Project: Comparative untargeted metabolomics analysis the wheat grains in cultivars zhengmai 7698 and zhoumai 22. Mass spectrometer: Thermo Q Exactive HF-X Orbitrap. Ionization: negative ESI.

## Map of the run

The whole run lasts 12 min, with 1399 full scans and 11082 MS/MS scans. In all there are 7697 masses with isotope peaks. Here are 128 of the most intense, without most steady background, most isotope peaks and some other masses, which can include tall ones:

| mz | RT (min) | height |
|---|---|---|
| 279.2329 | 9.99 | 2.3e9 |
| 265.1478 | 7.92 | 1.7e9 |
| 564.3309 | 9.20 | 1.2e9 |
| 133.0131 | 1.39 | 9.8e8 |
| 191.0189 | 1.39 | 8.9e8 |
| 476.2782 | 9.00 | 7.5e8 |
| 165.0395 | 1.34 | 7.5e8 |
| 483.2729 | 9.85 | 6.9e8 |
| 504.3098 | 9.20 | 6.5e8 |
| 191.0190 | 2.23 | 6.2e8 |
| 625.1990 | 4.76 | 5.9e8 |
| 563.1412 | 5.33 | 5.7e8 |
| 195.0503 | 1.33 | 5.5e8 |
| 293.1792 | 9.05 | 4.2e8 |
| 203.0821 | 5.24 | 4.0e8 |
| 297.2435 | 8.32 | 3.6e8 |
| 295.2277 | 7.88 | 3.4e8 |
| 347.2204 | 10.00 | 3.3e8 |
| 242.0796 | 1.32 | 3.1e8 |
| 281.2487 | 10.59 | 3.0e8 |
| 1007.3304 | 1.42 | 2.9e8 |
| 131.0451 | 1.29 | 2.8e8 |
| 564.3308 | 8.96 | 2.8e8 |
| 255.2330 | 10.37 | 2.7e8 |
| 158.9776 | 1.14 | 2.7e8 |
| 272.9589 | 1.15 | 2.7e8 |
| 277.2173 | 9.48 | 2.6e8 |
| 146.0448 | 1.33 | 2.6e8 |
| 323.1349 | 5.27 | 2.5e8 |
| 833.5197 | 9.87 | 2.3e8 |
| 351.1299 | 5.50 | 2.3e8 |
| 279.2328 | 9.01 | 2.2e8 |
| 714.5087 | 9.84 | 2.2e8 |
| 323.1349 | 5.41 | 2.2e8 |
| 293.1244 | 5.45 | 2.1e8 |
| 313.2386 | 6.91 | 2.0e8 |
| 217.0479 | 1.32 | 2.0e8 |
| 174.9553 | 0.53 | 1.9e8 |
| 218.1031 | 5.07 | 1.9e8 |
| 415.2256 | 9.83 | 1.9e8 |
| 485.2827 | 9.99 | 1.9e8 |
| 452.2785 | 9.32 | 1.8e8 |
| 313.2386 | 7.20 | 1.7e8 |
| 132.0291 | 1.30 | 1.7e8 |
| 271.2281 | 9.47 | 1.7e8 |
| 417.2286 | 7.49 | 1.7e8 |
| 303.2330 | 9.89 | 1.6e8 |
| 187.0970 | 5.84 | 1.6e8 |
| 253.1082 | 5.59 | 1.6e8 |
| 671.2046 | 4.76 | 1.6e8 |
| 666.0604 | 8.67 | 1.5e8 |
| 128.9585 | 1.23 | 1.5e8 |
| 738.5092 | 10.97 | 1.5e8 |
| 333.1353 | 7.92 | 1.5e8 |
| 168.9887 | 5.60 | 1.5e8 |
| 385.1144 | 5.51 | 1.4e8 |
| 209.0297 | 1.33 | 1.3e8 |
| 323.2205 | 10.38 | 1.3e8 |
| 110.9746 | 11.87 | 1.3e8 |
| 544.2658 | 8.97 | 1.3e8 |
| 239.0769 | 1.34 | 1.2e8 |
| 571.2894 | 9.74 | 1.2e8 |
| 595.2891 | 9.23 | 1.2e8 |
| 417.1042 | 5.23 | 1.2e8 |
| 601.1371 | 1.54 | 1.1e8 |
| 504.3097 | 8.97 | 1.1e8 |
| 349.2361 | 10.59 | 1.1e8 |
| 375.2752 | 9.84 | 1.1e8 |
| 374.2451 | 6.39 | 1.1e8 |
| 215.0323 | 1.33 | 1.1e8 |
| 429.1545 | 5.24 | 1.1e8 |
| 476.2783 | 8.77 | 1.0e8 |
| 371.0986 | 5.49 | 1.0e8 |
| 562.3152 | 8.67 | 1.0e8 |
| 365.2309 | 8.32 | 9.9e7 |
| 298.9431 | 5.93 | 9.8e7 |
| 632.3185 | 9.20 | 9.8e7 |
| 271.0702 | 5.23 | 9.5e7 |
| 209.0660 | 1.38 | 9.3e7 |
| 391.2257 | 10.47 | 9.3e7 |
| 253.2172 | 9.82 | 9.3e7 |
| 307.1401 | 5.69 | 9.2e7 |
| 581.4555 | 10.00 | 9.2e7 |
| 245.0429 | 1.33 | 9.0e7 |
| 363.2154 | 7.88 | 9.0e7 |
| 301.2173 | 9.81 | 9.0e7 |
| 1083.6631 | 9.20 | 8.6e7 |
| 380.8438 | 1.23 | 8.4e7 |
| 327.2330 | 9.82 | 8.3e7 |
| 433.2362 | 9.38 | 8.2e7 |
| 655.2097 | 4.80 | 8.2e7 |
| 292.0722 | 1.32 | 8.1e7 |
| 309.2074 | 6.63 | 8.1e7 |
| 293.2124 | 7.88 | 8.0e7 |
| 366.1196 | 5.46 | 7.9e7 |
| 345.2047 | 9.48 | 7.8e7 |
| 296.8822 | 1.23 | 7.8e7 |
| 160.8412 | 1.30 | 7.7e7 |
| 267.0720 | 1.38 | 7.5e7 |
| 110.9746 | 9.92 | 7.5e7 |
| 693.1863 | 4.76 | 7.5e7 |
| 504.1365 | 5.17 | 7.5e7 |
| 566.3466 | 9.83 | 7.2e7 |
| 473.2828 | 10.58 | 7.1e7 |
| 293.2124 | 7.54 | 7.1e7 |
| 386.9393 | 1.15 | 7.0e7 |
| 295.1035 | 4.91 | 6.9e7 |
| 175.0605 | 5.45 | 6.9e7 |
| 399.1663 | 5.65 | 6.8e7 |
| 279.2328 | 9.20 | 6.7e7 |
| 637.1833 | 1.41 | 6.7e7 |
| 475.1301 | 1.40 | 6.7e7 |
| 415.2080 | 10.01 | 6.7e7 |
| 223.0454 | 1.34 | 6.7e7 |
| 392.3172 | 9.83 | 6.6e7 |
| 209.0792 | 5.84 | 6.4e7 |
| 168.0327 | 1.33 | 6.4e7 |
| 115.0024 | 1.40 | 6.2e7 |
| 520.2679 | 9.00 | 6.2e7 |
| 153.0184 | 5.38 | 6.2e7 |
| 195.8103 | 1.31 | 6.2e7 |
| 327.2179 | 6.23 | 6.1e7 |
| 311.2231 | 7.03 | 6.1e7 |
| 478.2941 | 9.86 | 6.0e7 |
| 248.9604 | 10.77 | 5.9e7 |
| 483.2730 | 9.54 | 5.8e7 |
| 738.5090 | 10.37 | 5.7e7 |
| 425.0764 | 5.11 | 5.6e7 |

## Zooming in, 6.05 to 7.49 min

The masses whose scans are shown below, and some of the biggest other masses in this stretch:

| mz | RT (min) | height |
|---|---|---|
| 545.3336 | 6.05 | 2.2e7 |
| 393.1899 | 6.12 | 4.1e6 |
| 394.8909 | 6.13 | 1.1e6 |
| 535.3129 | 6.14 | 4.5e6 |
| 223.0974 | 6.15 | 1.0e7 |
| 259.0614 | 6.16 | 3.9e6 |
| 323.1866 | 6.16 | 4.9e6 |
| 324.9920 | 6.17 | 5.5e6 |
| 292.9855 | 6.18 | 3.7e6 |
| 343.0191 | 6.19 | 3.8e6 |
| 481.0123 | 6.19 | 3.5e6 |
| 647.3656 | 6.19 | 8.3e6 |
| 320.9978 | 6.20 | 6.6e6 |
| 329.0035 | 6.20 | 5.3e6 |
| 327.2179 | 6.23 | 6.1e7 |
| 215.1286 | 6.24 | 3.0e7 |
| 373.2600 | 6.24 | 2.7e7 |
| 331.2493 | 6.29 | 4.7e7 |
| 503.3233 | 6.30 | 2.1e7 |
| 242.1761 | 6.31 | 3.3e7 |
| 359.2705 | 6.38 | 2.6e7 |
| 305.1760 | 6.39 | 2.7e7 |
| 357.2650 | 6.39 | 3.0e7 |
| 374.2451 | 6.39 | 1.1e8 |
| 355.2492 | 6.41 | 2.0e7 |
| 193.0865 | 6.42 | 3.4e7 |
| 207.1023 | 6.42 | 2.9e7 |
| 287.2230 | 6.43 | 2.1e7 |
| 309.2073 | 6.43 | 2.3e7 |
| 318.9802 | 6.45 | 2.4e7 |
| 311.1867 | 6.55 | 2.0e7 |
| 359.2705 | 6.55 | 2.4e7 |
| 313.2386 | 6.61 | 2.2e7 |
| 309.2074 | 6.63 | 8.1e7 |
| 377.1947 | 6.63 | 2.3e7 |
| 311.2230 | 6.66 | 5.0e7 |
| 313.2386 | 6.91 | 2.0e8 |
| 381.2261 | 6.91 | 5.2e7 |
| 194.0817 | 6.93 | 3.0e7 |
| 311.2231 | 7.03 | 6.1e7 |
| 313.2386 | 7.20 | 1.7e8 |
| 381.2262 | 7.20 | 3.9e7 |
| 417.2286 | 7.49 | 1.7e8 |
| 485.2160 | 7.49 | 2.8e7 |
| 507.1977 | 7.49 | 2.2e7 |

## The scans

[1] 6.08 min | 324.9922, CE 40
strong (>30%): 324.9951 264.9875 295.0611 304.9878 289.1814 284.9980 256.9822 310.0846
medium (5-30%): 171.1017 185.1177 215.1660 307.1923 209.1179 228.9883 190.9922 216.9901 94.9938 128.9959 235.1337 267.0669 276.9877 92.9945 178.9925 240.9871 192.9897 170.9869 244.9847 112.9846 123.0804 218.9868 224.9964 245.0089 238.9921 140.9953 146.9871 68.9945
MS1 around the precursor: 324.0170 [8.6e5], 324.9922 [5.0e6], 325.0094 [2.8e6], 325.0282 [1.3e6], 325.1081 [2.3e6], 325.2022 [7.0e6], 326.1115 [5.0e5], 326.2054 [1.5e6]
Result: No formula scored well. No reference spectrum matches. The spectrum may be mixed.

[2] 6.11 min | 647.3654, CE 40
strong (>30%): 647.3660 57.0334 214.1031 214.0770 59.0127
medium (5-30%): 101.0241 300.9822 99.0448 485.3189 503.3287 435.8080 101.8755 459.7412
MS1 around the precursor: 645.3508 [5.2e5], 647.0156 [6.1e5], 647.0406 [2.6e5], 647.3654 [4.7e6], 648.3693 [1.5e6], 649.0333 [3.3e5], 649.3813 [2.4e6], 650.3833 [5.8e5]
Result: No formula scored well. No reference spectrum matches.

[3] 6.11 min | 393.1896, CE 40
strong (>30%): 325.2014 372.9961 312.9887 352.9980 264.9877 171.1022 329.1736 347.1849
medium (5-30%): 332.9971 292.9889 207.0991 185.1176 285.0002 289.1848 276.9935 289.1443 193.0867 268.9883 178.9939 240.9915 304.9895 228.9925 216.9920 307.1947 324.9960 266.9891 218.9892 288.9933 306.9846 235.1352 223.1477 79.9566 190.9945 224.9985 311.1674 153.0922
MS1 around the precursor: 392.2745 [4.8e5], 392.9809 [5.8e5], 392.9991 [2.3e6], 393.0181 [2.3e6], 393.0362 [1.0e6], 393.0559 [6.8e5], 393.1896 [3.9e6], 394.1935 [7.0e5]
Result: No formula scored well. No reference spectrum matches. The spectrum may be mixed.

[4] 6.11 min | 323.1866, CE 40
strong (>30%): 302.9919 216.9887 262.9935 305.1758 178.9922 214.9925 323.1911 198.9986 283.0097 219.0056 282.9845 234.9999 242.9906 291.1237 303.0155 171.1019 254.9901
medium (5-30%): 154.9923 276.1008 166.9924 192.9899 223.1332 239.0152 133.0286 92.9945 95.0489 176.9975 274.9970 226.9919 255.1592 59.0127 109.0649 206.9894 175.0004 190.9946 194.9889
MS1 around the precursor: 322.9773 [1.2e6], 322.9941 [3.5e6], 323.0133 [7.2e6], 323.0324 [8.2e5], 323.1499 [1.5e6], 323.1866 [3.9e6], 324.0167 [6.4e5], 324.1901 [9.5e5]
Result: Ion formula probably C18H27O5-. This ion alone may not settle the call. Some main peaks are unassigned, so the spectrum may be mixed. The spectrum may be mixed.

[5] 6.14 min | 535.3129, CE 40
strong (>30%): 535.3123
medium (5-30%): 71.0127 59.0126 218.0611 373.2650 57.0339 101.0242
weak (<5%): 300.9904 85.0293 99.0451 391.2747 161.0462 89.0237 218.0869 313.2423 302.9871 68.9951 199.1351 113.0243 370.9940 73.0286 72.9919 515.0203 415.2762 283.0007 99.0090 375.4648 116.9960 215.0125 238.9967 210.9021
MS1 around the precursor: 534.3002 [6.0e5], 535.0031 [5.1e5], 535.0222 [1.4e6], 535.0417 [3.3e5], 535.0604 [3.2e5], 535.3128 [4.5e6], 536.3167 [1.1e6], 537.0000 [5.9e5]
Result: Ion formula probably C26H47O11-.

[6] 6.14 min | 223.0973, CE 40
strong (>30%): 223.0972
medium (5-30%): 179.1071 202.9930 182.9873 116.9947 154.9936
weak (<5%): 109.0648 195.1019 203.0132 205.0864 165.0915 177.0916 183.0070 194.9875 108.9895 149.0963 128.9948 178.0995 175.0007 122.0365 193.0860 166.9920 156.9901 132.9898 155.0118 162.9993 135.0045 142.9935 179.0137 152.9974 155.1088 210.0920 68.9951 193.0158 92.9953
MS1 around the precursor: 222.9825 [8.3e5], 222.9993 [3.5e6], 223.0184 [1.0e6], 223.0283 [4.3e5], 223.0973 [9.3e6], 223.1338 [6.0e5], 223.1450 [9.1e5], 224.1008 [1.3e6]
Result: Ion formula C12H15O4-; adduct and structure open.

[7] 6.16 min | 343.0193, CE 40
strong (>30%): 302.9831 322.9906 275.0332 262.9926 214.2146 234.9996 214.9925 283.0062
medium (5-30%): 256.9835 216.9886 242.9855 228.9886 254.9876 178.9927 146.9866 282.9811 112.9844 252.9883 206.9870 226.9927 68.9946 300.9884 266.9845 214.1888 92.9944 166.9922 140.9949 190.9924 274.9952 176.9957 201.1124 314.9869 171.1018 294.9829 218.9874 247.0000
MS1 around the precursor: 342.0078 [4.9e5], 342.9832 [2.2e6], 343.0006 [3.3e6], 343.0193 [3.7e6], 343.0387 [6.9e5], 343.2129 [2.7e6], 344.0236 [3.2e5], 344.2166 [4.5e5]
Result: No formula scored well. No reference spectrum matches. The spectrum may be mixed.

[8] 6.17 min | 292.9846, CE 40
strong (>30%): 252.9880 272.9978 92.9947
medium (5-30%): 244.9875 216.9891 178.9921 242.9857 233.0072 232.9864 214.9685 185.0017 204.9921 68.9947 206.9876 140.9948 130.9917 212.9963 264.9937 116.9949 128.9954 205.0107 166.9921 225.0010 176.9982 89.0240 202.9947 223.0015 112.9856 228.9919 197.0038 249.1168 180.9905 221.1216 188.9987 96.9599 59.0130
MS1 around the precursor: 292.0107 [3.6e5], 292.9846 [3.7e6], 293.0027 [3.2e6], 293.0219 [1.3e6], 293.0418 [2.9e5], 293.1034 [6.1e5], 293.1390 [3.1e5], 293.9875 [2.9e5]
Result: No formula scored well. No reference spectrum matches. The spectrum may be mixed.

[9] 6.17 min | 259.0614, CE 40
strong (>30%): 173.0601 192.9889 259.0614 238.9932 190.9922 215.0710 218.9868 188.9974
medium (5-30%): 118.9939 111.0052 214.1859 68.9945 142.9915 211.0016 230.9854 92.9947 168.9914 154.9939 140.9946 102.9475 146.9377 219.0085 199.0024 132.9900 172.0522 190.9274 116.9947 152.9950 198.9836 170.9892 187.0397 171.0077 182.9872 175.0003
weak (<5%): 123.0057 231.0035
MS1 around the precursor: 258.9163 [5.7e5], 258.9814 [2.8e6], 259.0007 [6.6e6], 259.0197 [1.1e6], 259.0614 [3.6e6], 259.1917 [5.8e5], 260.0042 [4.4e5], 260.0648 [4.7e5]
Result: Precursor loses CO2 to 215.0710, C3H2O3 to 173.0601. No formula scored well. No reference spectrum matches. The spectrum may be mixed.

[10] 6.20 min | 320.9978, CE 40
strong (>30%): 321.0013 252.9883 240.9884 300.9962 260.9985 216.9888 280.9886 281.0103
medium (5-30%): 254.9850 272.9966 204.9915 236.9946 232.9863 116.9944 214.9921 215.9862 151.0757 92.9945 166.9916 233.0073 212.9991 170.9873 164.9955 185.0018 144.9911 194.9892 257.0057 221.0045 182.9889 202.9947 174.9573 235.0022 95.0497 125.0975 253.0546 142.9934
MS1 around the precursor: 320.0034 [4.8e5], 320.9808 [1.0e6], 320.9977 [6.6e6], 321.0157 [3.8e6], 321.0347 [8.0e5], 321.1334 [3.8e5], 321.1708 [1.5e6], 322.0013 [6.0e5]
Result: Likely metal adduct ion. (p = 0.78) The spectrum may be mixed.

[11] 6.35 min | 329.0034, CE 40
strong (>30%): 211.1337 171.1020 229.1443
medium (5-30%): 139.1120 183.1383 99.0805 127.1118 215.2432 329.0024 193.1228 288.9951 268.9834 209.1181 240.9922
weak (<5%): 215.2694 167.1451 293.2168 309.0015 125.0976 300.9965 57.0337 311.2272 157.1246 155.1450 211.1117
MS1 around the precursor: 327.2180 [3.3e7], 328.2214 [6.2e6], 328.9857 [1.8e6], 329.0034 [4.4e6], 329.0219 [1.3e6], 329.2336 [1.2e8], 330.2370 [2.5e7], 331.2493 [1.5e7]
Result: No formula scored well. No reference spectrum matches. The spectrum may be mixed.

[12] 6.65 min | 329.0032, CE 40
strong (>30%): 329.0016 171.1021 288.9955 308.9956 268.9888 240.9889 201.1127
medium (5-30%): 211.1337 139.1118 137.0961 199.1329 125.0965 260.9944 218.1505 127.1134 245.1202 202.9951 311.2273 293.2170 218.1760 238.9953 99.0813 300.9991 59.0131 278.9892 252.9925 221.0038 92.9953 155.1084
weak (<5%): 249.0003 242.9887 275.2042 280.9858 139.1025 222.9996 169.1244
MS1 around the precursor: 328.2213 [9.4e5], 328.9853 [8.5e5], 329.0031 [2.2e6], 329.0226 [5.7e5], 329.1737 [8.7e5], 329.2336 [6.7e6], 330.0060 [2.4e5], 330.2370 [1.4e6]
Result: Precursor loses HF to 308.9956. No formula scored well. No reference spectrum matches. The spectrum may be mixed.

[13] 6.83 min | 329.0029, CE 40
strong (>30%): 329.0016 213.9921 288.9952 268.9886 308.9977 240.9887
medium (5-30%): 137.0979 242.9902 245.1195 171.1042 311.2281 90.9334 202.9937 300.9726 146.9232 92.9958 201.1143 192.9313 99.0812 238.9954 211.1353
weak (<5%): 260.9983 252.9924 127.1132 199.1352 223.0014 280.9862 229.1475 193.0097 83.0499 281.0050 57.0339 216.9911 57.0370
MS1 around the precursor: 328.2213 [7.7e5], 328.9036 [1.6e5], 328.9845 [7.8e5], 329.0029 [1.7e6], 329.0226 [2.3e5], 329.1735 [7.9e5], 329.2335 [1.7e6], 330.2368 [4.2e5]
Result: No formula scored well. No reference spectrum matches. The spectrum may be mixed.

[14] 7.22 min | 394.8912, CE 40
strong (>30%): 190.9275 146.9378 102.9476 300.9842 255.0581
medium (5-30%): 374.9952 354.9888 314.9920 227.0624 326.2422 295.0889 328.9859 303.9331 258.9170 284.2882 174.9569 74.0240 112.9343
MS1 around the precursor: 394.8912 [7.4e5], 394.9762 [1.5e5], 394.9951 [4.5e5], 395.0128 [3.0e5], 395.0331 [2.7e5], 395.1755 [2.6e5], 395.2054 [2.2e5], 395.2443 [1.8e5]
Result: Likely inorganic or metal-containing ion. This scan alone may not settle the call. (p = 0.78) The spectrum may be mixed.

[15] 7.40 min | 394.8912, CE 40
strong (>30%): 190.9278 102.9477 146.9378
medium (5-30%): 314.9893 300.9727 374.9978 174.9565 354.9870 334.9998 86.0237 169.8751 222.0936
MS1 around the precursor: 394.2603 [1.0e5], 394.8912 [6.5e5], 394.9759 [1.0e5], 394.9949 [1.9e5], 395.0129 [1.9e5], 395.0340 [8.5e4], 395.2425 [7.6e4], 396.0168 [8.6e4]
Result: Likely inorganic or metal-containing ion. (p = 0.80) The spectrum may be mixed.

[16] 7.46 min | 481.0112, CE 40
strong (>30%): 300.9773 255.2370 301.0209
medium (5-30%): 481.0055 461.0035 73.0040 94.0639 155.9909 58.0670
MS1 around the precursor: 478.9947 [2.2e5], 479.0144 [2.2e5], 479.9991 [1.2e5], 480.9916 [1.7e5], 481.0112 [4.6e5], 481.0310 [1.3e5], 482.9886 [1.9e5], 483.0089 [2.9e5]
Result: Ion formula probably C15H12F7N2O4S2-. This ion alone may not settle the call. (p = 0.52).
Peak assignments:
- 481.0055 C15H12F7N2O4S2- (precursor)
- 461.0035 C15H11F6N2O4S2-

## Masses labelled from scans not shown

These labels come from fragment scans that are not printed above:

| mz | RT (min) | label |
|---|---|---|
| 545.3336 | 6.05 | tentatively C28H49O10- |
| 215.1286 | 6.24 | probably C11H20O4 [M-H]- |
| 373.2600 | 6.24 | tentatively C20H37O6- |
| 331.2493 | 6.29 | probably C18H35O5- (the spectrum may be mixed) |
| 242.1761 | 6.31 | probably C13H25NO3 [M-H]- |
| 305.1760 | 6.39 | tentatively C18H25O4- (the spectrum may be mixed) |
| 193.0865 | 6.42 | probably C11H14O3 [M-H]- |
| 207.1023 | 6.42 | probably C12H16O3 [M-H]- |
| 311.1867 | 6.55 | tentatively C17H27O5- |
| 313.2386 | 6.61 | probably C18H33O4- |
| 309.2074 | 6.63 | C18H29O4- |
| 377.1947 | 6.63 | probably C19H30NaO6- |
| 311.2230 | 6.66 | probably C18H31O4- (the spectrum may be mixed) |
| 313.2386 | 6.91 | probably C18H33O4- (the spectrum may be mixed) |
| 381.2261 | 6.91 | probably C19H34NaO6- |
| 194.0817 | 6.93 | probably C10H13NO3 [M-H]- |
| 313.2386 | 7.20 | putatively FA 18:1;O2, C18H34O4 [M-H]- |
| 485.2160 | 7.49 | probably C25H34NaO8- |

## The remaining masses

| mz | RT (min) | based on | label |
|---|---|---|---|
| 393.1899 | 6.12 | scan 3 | not assigned |
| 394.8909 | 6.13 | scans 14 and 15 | probably an inorganic or metal-containing ion |
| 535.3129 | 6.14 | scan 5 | tentatively C26H47O11- |
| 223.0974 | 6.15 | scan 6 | probably C12H15O4- |
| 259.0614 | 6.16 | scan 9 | not assigned |
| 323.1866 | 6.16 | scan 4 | tentatively C18H27O5- (the spectrum may be mixed) |
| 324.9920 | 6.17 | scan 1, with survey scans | probably an isotope peak of 322.9941 |
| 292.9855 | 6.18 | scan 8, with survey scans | probably an isotope peak of 290.9876 |
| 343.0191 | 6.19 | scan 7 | not assigned |
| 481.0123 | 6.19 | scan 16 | tentatively C15H12F7N2O4S2- |
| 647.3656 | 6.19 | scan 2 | not assigned |
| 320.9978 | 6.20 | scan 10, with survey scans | probably an isotope peak of 319.0014 |
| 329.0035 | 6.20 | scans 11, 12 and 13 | not assigned |
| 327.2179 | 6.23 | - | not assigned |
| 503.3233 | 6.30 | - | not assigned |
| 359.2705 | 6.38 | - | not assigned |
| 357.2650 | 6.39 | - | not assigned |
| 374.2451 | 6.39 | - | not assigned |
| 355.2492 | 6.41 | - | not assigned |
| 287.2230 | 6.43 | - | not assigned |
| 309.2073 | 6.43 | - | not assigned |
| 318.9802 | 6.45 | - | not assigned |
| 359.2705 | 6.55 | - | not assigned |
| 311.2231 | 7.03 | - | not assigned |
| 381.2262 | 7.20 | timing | probably [M-H+HCOONa]- of the molecule that gives 313.2386 (putatively FA 18:1;O2) |
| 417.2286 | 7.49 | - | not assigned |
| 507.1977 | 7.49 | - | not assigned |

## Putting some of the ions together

- At 7.20 min, 2 masses probably come from one molecule, putatively FA 18:1;O2 (C18H34O4): 313.2386 [M-H]- and 381.2262 [M-H+HCOONa]-.